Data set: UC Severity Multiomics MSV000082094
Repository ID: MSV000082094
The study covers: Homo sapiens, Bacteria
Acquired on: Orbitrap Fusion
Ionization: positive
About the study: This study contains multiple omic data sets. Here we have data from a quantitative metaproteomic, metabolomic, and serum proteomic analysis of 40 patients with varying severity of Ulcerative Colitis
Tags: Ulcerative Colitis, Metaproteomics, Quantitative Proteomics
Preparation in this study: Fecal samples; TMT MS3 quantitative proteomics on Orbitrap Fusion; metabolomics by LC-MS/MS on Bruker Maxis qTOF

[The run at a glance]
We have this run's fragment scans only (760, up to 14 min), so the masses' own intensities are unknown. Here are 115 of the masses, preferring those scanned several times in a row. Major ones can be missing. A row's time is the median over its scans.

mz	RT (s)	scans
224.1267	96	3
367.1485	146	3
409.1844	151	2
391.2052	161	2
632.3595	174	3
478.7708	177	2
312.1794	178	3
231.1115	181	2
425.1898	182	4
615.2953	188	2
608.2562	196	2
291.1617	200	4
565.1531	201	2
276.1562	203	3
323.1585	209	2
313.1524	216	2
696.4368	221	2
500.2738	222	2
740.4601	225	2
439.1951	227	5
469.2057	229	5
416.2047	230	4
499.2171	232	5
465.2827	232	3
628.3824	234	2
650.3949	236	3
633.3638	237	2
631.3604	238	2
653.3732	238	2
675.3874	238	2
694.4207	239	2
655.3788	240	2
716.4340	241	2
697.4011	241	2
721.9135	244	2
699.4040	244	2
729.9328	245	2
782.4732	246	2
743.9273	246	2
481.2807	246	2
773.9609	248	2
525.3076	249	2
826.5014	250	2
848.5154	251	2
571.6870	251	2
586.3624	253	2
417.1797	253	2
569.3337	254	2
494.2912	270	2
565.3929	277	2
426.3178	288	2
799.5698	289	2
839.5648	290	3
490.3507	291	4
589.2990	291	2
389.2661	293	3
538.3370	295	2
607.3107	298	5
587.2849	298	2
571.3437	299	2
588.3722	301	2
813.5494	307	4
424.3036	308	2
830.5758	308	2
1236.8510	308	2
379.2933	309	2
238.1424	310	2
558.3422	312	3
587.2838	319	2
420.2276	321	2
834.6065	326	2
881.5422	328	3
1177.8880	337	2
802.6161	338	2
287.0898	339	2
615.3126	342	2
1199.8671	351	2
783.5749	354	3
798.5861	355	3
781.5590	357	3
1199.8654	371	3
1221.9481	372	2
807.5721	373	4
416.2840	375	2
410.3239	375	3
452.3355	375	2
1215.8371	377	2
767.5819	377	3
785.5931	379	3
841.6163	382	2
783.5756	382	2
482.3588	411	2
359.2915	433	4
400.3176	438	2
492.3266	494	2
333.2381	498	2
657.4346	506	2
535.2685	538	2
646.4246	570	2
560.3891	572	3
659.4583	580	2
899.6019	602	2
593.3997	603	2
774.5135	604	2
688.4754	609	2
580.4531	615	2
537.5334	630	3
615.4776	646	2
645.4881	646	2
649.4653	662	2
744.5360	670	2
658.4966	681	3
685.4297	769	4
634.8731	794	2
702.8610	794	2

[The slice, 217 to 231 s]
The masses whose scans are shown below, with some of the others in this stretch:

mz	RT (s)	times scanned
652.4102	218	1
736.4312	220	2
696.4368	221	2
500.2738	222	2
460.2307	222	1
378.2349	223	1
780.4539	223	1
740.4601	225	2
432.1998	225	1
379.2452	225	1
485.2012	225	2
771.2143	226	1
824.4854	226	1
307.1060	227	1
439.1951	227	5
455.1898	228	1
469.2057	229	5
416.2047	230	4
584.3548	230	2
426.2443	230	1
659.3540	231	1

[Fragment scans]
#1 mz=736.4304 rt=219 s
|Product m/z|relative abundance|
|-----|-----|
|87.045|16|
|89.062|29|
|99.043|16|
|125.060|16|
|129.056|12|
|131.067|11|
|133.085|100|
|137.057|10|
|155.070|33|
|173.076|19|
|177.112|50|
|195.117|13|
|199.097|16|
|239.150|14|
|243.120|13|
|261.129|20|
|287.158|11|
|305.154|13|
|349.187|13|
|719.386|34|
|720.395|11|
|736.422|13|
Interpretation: Ion formula probably C32H66NO17+.
Peak formulas, by exact mass: 87.045 C4H7O2+; 99.043 C5H7O2+; 125.060 C7H9O2+; 133.085 C6H13O3+; 155.070 C8H11O3+; 177.112 C8H17O4+; 195.117 C15H15+; 243.120 C12H19O5+; 305.154 C21H21O2+; 720.395 C31H62NO17+ loss of CH4; 736.422 C32H66NO17+ precursor

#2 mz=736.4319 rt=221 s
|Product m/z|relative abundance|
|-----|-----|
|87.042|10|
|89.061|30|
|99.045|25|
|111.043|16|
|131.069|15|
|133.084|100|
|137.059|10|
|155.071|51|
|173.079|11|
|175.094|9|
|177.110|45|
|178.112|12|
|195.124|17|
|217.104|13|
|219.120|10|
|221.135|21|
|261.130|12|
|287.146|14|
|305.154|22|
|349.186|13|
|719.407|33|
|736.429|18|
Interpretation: Ion formula probably C32H66NO17+.
Peak formulas, by exact mass: 87.042 C4H7O2+; 89.061 C4H9O2+; 99.045 C5H7O2+; 111.043 C6H7O2+; 131.069 C6H11O3+; 133.084 C6H13O3+; 137.059 C8H9O2+; 173.079 C8H13O4+; 177.110 C8H17O4+; 217.104 C10H17O5+; 219.120 C10H19O5+; 261.130 C12H21O6+; 287.146 C14H23O6+; 305.154 C21H21O2+; 719.407 C32H63O17+ loss of NH3; 736.429 C32H66NO17+ precursor

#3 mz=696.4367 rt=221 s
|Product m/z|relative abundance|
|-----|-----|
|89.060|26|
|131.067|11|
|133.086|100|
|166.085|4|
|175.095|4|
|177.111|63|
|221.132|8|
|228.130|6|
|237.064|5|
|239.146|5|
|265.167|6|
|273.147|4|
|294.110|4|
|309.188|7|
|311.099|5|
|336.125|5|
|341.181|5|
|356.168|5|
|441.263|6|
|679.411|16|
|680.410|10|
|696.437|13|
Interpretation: [M+NH4]+ of C30H62O16, probably HO-PEG15-OH, OCCOCCOCCOCCOCCOCCOCCOCCOCCOCCOCCOCCOCCOCCOCCO. This scan alone may not settle the call.
Candidates for C30H62O16 [M+NH4]+, with the chance of each: HO-PEG15-OH, OCCOCCOCCOCCOCCOCCOCCOCCOCCOCCOCCOCCOCCOCCOCCO (0.79); none of these (0.21)
Peak formulas, by exact mass: 89.060 C4H9O2+; 133.086 C6H13O3+; 166.085 C9H12NO2+; 175.095 C8H15O4+; 177.111 C8H17O4+; 221.132 C17H17+; 239.146 C10H23O6+; 273.147 C17H21O3+; 294.110 C18H16NO3+; 309.188 C14H29O7+; 336.125 C13H22NO9+; 341.181 C14H29O9+; 356.168 C17H26NO7+; 679.411 C30H63O16+ loss of NH3; 696.437 C30H66NO16+ precursor

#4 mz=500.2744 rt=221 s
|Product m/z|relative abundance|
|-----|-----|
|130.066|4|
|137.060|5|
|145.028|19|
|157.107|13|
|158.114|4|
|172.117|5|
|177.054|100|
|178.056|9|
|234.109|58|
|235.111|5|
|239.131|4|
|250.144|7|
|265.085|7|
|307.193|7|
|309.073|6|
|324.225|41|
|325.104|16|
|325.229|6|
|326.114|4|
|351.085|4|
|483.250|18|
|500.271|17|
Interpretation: Likely formula C27H37N3O6 ([M+H]+, ion C27H38N3O6+).
Candidates for C27H37N3O6 [M+H]+, with the chance of each: COc1cc(C=CC(=O)NCCCNCCCCNC(=O)CCc2ccc(O)c(OC)c2)ccc1O (in silico) (0.13); COc1cc(C=CC(=O)NCCCN(CCCCN)C(=O)CCc2ccc(O)c(OC)c2)ccc1O (in silico) (0.05); none of these (0.82)
Peak formulas, by exact mass: 137.060 C8H9O2+; 145.028 C9H5O2+; 177.054 C10H9O3+; 265.085 C17H13O3+; 324.225 C17H30N3O3+ loss of C10H8O3; 325.104 C19H17O5+ loss of C8H21N3O; 483.250 C27H35N2O6+ loss of NH3; 500.271 C27H38N3O6+ precursor

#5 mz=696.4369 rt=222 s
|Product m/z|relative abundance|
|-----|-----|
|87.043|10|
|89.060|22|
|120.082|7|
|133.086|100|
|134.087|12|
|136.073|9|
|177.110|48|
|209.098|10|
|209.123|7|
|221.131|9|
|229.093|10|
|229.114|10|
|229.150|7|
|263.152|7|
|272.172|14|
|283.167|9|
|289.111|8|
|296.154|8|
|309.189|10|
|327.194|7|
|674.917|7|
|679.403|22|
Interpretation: [M+NH4]+ of C30H62O16, probably HO-PEG15-OH, OCCOCCOCCOCCOCCOCCOCCOCCOCCOCCOCCOCCOCCOCCOCCO.
Candidates for C30H62O16 [M+NH4]+, with the chance of each: HO-PEG15-OH, OCCOCCOCCOCCOCCOCCOCCOCCOCCOCCOCCOCCOCCOCCOCCO (0.89); none of these (0.11)
Peak formulas, by exact mass: 87.043 C4H7O2+; 89.060 C4H9O2+; 133.086 C6H13O3+; 177.110 C8H17O4+; 221.131 C17H17+; 283.167 C19H23O2+; 289.111 C9H21O10+; 309.189 C14H29O7+; 327.194 C21H27O3+; 679.403 C30H63O16+ loss of NH3

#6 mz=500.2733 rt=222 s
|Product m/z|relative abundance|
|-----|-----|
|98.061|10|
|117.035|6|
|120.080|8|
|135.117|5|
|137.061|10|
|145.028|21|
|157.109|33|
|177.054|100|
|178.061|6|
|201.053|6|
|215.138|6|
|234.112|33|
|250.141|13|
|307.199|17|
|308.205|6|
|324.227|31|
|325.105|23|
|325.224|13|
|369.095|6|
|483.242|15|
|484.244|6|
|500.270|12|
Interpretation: Likely formula C27H37N3O6 ([M+H]+, ion C27H38N3O6+).
Candidates for C27H37N3O6 [M+H]+, with the chance of each: COc1cc(C=CC(=O)N(CCCN)CCCCNC(=O)CCc2ccc(O)c(OC)c2)ccc1O (in silico) (0.10); COc1cc(C=CC(=O)NCCCNCCCCNC(=O)CCc2ccc(O)c(OC)c2)ccc1O (in silico) (0.05); COc1cc(C=CC(=O)N(CCCCNCCCN)C(=O)CCc2ccc(O)c(OC)c2)ccc1O (in silico) (0.04); none of these (0.81)
Peak formulas, by exact mass: 98.061 C5H8NO+; 120.080 C8H10N+; 135.117 C10H15+; 145.028 C9H5O2+; 177.054 C10H9O3+; 201.053 C12H9O3+; 215.138 C10H19N2O3+; 234.112 C13H16NO3+; 250.141 C14H20NO3+; 307.199 C17H27N2O3+ loss of C10H11NO3; 324.227 C17H30N3O3+ loss of C10H8O3; 325.105 C19H17O5+ loss of C8H21N3O; 325.224 C21H29N2O+ loss of C6H9NO5; 500.270 C27H38N3O6+ precursor

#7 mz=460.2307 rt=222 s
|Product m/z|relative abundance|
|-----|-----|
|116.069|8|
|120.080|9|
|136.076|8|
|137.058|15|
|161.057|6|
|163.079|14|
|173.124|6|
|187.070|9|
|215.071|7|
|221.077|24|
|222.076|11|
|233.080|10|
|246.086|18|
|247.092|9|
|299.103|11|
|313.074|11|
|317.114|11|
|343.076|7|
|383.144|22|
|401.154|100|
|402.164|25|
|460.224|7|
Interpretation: Ion formula probably C25H34NO7+.
Peak formulas, by exact mass: 120.080 C8H10N+; 136.076 C8H10NO+; 137.058 C8H9O2+; 215.071 C13H11O3+; 222.076 C11H12NO4+; 233.080 C13H13O4+; 383.144 C22H23O6+; 401.154 C22H25O7+ loss of C3H9N

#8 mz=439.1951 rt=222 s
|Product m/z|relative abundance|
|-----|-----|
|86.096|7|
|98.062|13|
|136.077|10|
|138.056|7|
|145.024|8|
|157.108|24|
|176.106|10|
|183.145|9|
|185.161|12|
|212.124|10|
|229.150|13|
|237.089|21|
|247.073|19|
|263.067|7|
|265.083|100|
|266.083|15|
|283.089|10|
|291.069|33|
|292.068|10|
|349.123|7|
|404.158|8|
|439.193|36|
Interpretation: Ion formula probably C23H27N4O5+.
Peak formulas, by exact mass: 86.096 C5H12N+; 145.024 C4H5N2O4+; 157.108 C6H13N4O+; 176.106 C11H14NO+; 212.124 C6H18N3O5+; 237.089 C16H13O2+; 291.069 C12H11N4O5+ loss of C11H16; 292.068 C16H10N3O3+ loss of C7H17NO2; 404.158 C23H22N3O4+ loss of H2O + NH3; 439.193 C23H27N4O5+ precursor

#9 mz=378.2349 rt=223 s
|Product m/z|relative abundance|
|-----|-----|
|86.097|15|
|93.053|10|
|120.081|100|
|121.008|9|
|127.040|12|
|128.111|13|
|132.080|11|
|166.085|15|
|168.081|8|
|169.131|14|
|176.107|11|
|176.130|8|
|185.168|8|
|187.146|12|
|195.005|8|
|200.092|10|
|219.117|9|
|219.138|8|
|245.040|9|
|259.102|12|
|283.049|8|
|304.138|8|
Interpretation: Likely formula C20H31N3O4 ([M+H]+, ion C20H32N3O4+). This scan alone may not settle the call.
Candidates for C20H31N3O4 [M+H]+, with the chance of each: Leu-Val-Phe, CC(C)CC(N)C(=O)NC(C(=O)NC(Cc1ccccc1)C(=O)O)C(C)C (0.04); Phe-Leu-Val, CC(C)CC(NC(=O)C(N)Cc1ccccc1)C(=O)NC(C(=O)O)C(C)C (0.03); Phe-Ile-Val, CCC(C)C(NC(=O)C(N)Cc1ccccc1)C(=O)NC(C(=O)O)C(C)C (0.03); Phe-Val-Ile, CCC(C)C(NC(=O)C(NC(=O)C(N)Cc1ccccc1)C(C)C)C(=O)O (0.03); none of these (0.87)
Peak formulas, by exact mass: 120.081 C8H10N+; 132.080 C9H10N+; 166.085 C9H12NO2+; 168.081 C12H10N+; 176.107 C11H14NO+; 187.146 C14H19+ loss of C6H13N3O4; 200.092 C9H14NO4+ loss of C11H18N2; 219.117 C17H15+; 219.138 C14H19O2+ loss of C6H13N3O2

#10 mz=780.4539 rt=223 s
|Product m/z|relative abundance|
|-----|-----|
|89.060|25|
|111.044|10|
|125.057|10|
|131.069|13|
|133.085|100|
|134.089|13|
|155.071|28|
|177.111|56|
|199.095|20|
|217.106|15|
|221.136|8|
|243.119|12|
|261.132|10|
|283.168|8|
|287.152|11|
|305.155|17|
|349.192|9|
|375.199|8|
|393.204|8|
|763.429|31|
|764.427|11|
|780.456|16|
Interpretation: Precursor loses NH3 to 763.429. By mass alone: 111.044 C6H7O2+, 89.060 C4H9O2+.

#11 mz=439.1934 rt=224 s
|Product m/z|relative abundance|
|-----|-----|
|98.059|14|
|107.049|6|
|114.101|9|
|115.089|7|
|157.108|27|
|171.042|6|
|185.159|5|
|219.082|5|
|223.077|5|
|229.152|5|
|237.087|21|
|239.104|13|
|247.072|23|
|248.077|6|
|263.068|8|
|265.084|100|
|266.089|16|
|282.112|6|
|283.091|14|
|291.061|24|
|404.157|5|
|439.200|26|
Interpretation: Tentatively NC(N)=NCCCCNC(=O)C1c2cc(C=CC(=O)O)ccc2OC1c1ccc(O)cc1 or a related isomer (C23H26N4O5, [M+H]+).
Candidates for C23H26N4O5 [M+H]+, with the chance of each: NC(N)=NCCCCNC(=O)C1c2cc(C=CC(=O)O)ccc2OC1c1ccc(O)cc1 (0.38); NC(N)=NCCCCNC(=O)C=Cc1ccc2c(c1)C(C(=O)O)C(c1ccc(O)cc1)O2 (0.07); N=C(N)NCCCCNC(=O)C1C(=Cc2ccc(O)cc2)C(=O)OC1c1ccc(O)cc1 (in silico) (0.03); none of these (0.52)
Peak formulas, by exact mass: 98.059 C5H8NO+; 107.049 C7H7O+; 114.101 C5H12N3+; 157.108 C6H13N4O+; 229.152 C11H21N2O3+; 237.087 C11H13N2O4+; 263.068 C17H11O3+ loss of C6H16N4O2; 265.084 C17H13O3+ loss of C6H14N4O2; 282.112 C17H16NO3+ loss of C6H11N3O2; 404.157 C23H22N3O4+ loss of H2O + NH3; 439.200 C23H27N4O5+ precursor

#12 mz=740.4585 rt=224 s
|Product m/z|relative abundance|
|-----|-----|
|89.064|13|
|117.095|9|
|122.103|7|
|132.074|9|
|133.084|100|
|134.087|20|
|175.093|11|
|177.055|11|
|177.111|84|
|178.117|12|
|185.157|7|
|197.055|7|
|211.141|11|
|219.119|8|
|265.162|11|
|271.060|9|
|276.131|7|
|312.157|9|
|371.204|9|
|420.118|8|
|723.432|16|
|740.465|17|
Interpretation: [M+NH4]+ of C32H66O17, probably HO-PEG16-OH, OCCOCCOCCOCCOCCOCCOCCOCCOCCOCCOCCOCCOCCOCCOCCOCCO. Likely class: Organooxygen compounds.
Candidates for C32H66O17 [M+NH4]+, with the chance of each: HO-PEG16-OH, OCCOCCOCCOCCOCCOCCOCCOCCOCCOCCOCCOCCOCCOCCOCCOCCO (0.85); none of these (0.15)
Peak formulas, by exact mass: 133.084 C6H13O3+; 177.111 C8H17O4+; 265.162 C12H25O6+; 271.060 C15H11O5+; 312.157 C19H22NO3+; 371.204 C19H31O7+; 723.432 C32H67O17+ loss of NH3; 740.465 C32H70NO17+ precursor

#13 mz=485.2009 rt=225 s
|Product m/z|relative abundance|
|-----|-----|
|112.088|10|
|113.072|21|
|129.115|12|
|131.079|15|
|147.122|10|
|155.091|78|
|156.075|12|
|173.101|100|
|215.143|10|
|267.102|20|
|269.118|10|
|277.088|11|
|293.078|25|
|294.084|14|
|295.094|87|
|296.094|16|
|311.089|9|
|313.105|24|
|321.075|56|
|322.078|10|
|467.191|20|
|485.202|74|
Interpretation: Precursor loses H2O to 467.191. By mass alone: 173.101 C6H13N4O2+, 147.122 C5H15N4O+.

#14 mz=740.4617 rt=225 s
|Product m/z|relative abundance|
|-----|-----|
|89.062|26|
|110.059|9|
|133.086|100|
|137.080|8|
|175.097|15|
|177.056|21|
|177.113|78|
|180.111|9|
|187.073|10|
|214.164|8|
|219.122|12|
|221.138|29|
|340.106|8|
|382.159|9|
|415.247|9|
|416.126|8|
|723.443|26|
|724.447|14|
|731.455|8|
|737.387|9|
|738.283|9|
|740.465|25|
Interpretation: Ion formula probably C32H70NO17+.
Peak formulas, by exact mass: 133.086 C6H13O3+; 137.080 C5H13O4+; 175.097 C8H15O4+; 177.113 C8H17O4+; 187.073 C12H11O2+; 219.122 C10H19O5+; 221.138 C10H21O5+; 740.465 C32H70NO17+ precursor

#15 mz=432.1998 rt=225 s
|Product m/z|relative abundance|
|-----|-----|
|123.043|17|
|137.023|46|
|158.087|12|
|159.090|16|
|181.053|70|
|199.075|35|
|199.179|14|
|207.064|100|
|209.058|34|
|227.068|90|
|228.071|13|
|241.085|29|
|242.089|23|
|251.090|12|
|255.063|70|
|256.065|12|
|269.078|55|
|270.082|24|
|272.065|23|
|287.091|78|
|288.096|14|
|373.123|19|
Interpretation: Ion formula probably C23H30NO7+.
Peak formulas, by exact mass: 123.043 C7H7O2+; 137.023 C7H5O3+; 199.075 C13H11O2+; 207.064 C11H11O4+; 209.058 C14H9O2+; 227.068 C14H11O3+; 241.085 C15H13O3+ loss of C8H17NO4; 251.090 C13H15O5+ loss of C10H15NO2; 255.063 C15H11O4+ loss of C8H19NO3; 269.078 C16H13O4+ loss of C7H17NO3; 287.091 C16H15O5+ loss of C7H15NO2; 373.123 C20H21O7+ loss of C3H9N

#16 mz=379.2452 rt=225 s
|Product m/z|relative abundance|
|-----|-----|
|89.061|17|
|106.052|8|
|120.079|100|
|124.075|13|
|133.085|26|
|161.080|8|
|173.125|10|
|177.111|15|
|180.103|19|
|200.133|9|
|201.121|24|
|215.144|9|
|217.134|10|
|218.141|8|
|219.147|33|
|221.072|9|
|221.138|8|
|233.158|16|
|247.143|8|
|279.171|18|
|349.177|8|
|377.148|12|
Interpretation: Unknown.

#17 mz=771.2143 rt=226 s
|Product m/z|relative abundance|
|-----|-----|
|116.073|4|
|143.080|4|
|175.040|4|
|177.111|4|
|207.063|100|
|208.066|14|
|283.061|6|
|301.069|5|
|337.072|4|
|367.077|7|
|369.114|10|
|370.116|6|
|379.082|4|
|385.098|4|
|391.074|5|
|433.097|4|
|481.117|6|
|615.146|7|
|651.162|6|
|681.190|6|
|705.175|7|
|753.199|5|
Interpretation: The ion is C37H39O18+.
Peak formulas, by exact mass: 207.063 C11H11O4+; 301.069 C16H13O6+; 337.072 C12H17O11+; 367.077 C20H15O7+; 369.114 C17H21O9+; 481.117 C18H25O15+; 651.162 C33H31O14+ loss of C4H8O4; 705.175 C36H33O15+; 753.199 C37H37O17+ loss of H2O

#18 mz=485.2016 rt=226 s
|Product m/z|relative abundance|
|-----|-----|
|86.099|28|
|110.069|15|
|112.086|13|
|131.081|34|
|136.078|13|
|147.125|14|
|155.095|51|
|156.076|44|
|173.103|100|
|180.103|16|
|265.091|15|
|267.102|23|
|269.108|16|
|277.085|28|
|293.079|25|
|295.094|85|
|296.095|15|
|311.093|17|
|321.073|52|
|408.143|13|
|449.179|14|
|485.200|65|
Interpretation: Precursor loses 2 H2O to 449.179.

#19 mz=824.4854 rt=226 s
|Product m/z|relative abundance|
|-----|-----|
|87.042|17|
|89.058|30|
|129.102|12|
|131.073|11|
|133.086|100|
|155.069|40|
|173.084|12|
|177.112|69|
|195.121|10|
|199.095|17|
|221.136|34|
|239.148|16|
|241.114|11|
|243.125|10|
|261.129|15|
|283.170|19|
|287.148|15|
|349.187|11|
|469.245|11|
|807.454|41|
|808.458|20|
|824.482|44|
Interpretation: Precursor loses NH3 to 807.454. By mass alone: 89.058 C4H9O2+.

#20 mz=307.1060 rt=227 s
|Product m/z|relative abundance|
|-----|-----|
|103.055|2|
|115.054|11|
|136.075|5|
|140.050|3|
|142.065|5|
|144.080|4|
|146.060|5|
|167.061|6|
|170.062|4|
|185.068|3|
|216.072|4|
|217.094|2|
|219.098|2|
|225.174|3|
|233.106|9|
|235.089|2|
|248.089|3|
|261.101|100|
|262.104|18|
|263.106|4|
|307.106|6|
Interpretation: Likely formula C18H14N2O3 ([M+H]+, ion C18H15N2O3+).
Peak formulas, by exact mass: 115.054 C9H7+ loss of C9H8N2O3; 136.075 C8H10NO+ loss of C10H5NO2; 142.065 C10H8N+ loss of C8H7NO3; 144.080 C10H10N+ loss of C8H5NO3; 146.060 C9H8NO+ loss of C9H7NO2; 233.106 C16H13N2+ loss of C2H2O3; 261.101 C17H13N2O+ loss of CH2O2; 307.106 C18H15N2O3+ precursor

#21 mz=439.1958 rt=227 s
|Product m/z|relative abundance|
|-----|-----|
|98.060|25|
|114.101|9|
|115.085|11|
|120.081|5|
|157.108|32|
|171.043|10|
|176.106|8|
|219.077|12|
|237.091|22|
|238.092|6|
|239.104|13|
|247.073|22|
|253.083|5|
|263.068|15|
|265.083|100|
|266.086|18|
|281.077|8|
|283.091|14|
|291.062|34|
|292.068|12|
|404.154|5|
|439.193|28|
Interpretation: Tentatively NC(N)=NCCCCNC(=O)C1c2cc(C=CC(=O)O)ccc2OC1c1ccc(O)cc1 or a related isomer (C23H26N4O5, [M+H]+).
Candidates for C23H26N4O5 [M+H]+, with the chance of each: NC(N)=NCCCCNC(=O)C1c2cc(C=CC(=O)O)ccc2OC1c1ccc(O)cc1 (0.38); NC(N)=NCCCCNC(=O)C=Cc1ccc2c(c1)C(C(=O)O)C(c1ccc(O)cc1)O2 (0.07); N=C(N)NCCCCNC(=O)C1C(=Cc2ccc(O)cc2)C(=O)OC1c1ccc(O)cc1 (in silico) (0.03); none of these (0.52)
Peak formulas, by exact mass: 98.060 C5H8NO+; 114.101 C5H12N3+; 115.085 C5H11N2O+; 120.081 C8H10N+; 157.108 C6H13N4O+; 171.043 C11H7O2+; 176.106 C11H14NO+; 237.091 C16H13O2+; 263.068 C17H11O3+ loss of C6H16N4O2; 291.062 C18H11O4+ loss of C5H16N4O; 439.193 C23H27N4O5+ precursor

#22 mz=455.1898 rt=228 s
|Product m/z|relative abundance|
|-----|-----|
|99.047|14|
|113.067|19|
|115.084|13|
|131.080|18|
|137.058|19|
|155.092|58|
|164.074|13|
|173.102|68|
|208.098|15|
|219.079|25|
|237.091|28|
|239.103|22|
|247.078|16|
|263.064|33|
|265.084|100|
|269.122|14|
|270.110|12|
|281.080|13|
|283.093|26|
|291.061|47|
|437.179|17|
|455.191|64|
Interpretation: Precursor loses H2O to 437.179. By mass alone: 131.080 C5H11N2O2+.

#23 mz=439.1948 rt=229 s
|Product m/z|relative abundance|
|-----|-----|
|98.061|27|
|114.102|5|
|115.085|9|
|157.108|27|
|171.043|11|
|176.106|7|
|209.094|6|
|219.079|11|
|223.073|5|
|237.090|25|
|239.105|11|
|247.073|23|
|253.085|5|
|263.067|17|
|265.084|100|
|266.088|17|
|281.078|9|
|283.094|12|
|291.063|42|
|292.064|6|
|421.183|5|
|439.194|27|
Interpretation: Tentatively NC(N)=NCCCCNC(=O)C1c2cc(C=CC(=O)O)ccc2OC1c1ccc(O)cc1 or a related isomer (C23H26N4O5, [M+H]+).
Candidates for C23H26N4O5 [M+H]+, with the chance of each: NC(N)=NCCCCNC(=O)C1c2cc(C=CC(=O)O)ccc2OC1c1ccc(O)cc1 (0.38); NC(N)=NCCCCNC(=O)C=Cc1ccc2c(c1)C(C(=O)O)C(c1ccc(O)cc1)O2 (0.07); N=C(N)NCCCCNC(=O)C1C(=Cc2ccc(O)cc2)C(=O)OC1c1ccc(O)cc1 (in silico) (0.03); none of these (0.52)
Peak formulas, by exact mass: 98.061 C5H8NO+; 114.102 C5H12N3+; 115.085 C5H11N2O+; 157.108 C6H13N4O+; 171.043 C11H7O2+; 176.106 C11H14NO+; 219.079 C16H11O+; 237.090 C16H13O2+; 239.105 C16H15O2+; 247.073 C17H11O2+ loss of C6H16N4O3; 253.085 C16H13O3+ loss of C7H14N4O2; 265.084 C17H13O3+ loss of C6H14N4O2; 283.094 C17H15O4+ loss of C6H12N4O; 291.063 C18H11O4+ loss of C5H16N4O; 421.183 C23H25N4O4+ loss of H2O; 439.194 C23H27N4O5+ precursor

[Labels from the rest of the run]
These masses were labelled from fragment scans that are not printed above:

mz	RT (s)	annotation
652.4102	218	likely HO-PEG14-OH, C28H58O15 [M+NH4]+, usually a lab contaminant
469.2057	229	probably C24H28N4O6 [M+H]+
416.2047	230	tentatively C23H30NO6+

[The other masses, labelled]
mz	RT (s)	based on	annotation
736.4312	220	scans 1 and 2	tentatively C32H66NO17+, in a PEG-type series, so probably a contaminant
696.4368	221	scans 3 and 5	likely HO-PEG15-OH, C30H62O16 [M+NH4]+, usually a lab contaminant
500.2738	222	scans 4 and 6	probably C27H37N3O6 [M+H]+
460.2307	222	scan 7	tentatively C25H34NO7+
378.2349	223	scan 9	probably C20H31N3O4 [M+H]+
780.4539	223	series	probably a PEG-type polymer or detergent, one of a series with steps of C2H4O
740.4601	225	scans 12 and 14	likely HO-PEG16-OH, C32H66O17 [M+NH4]+, usually a lab contaminant
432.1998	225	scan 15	tentatively C23H30NO7+
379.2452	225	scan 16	not assigned
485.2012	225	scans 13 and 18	not assigned
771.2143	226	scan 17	C37H39O18+
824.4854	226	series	probably a PEG-type polymer or detergent, one of a series with steps of C2H4O
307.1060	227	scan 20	probably C18H14N2O3 [M+H]+
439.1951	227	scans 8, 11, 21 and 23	tentatively NC(N)=NCCCCNC(=O)C1c2cc(C=CC(=O)O)ccc2OC1c1ccc(O)cc1 or an isomer, C23H26N4O5 [M+H]+
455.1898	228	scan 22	not assigned
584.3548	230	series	probably a PEG-type polymer or detergent, one of a series with steps of C2H4O
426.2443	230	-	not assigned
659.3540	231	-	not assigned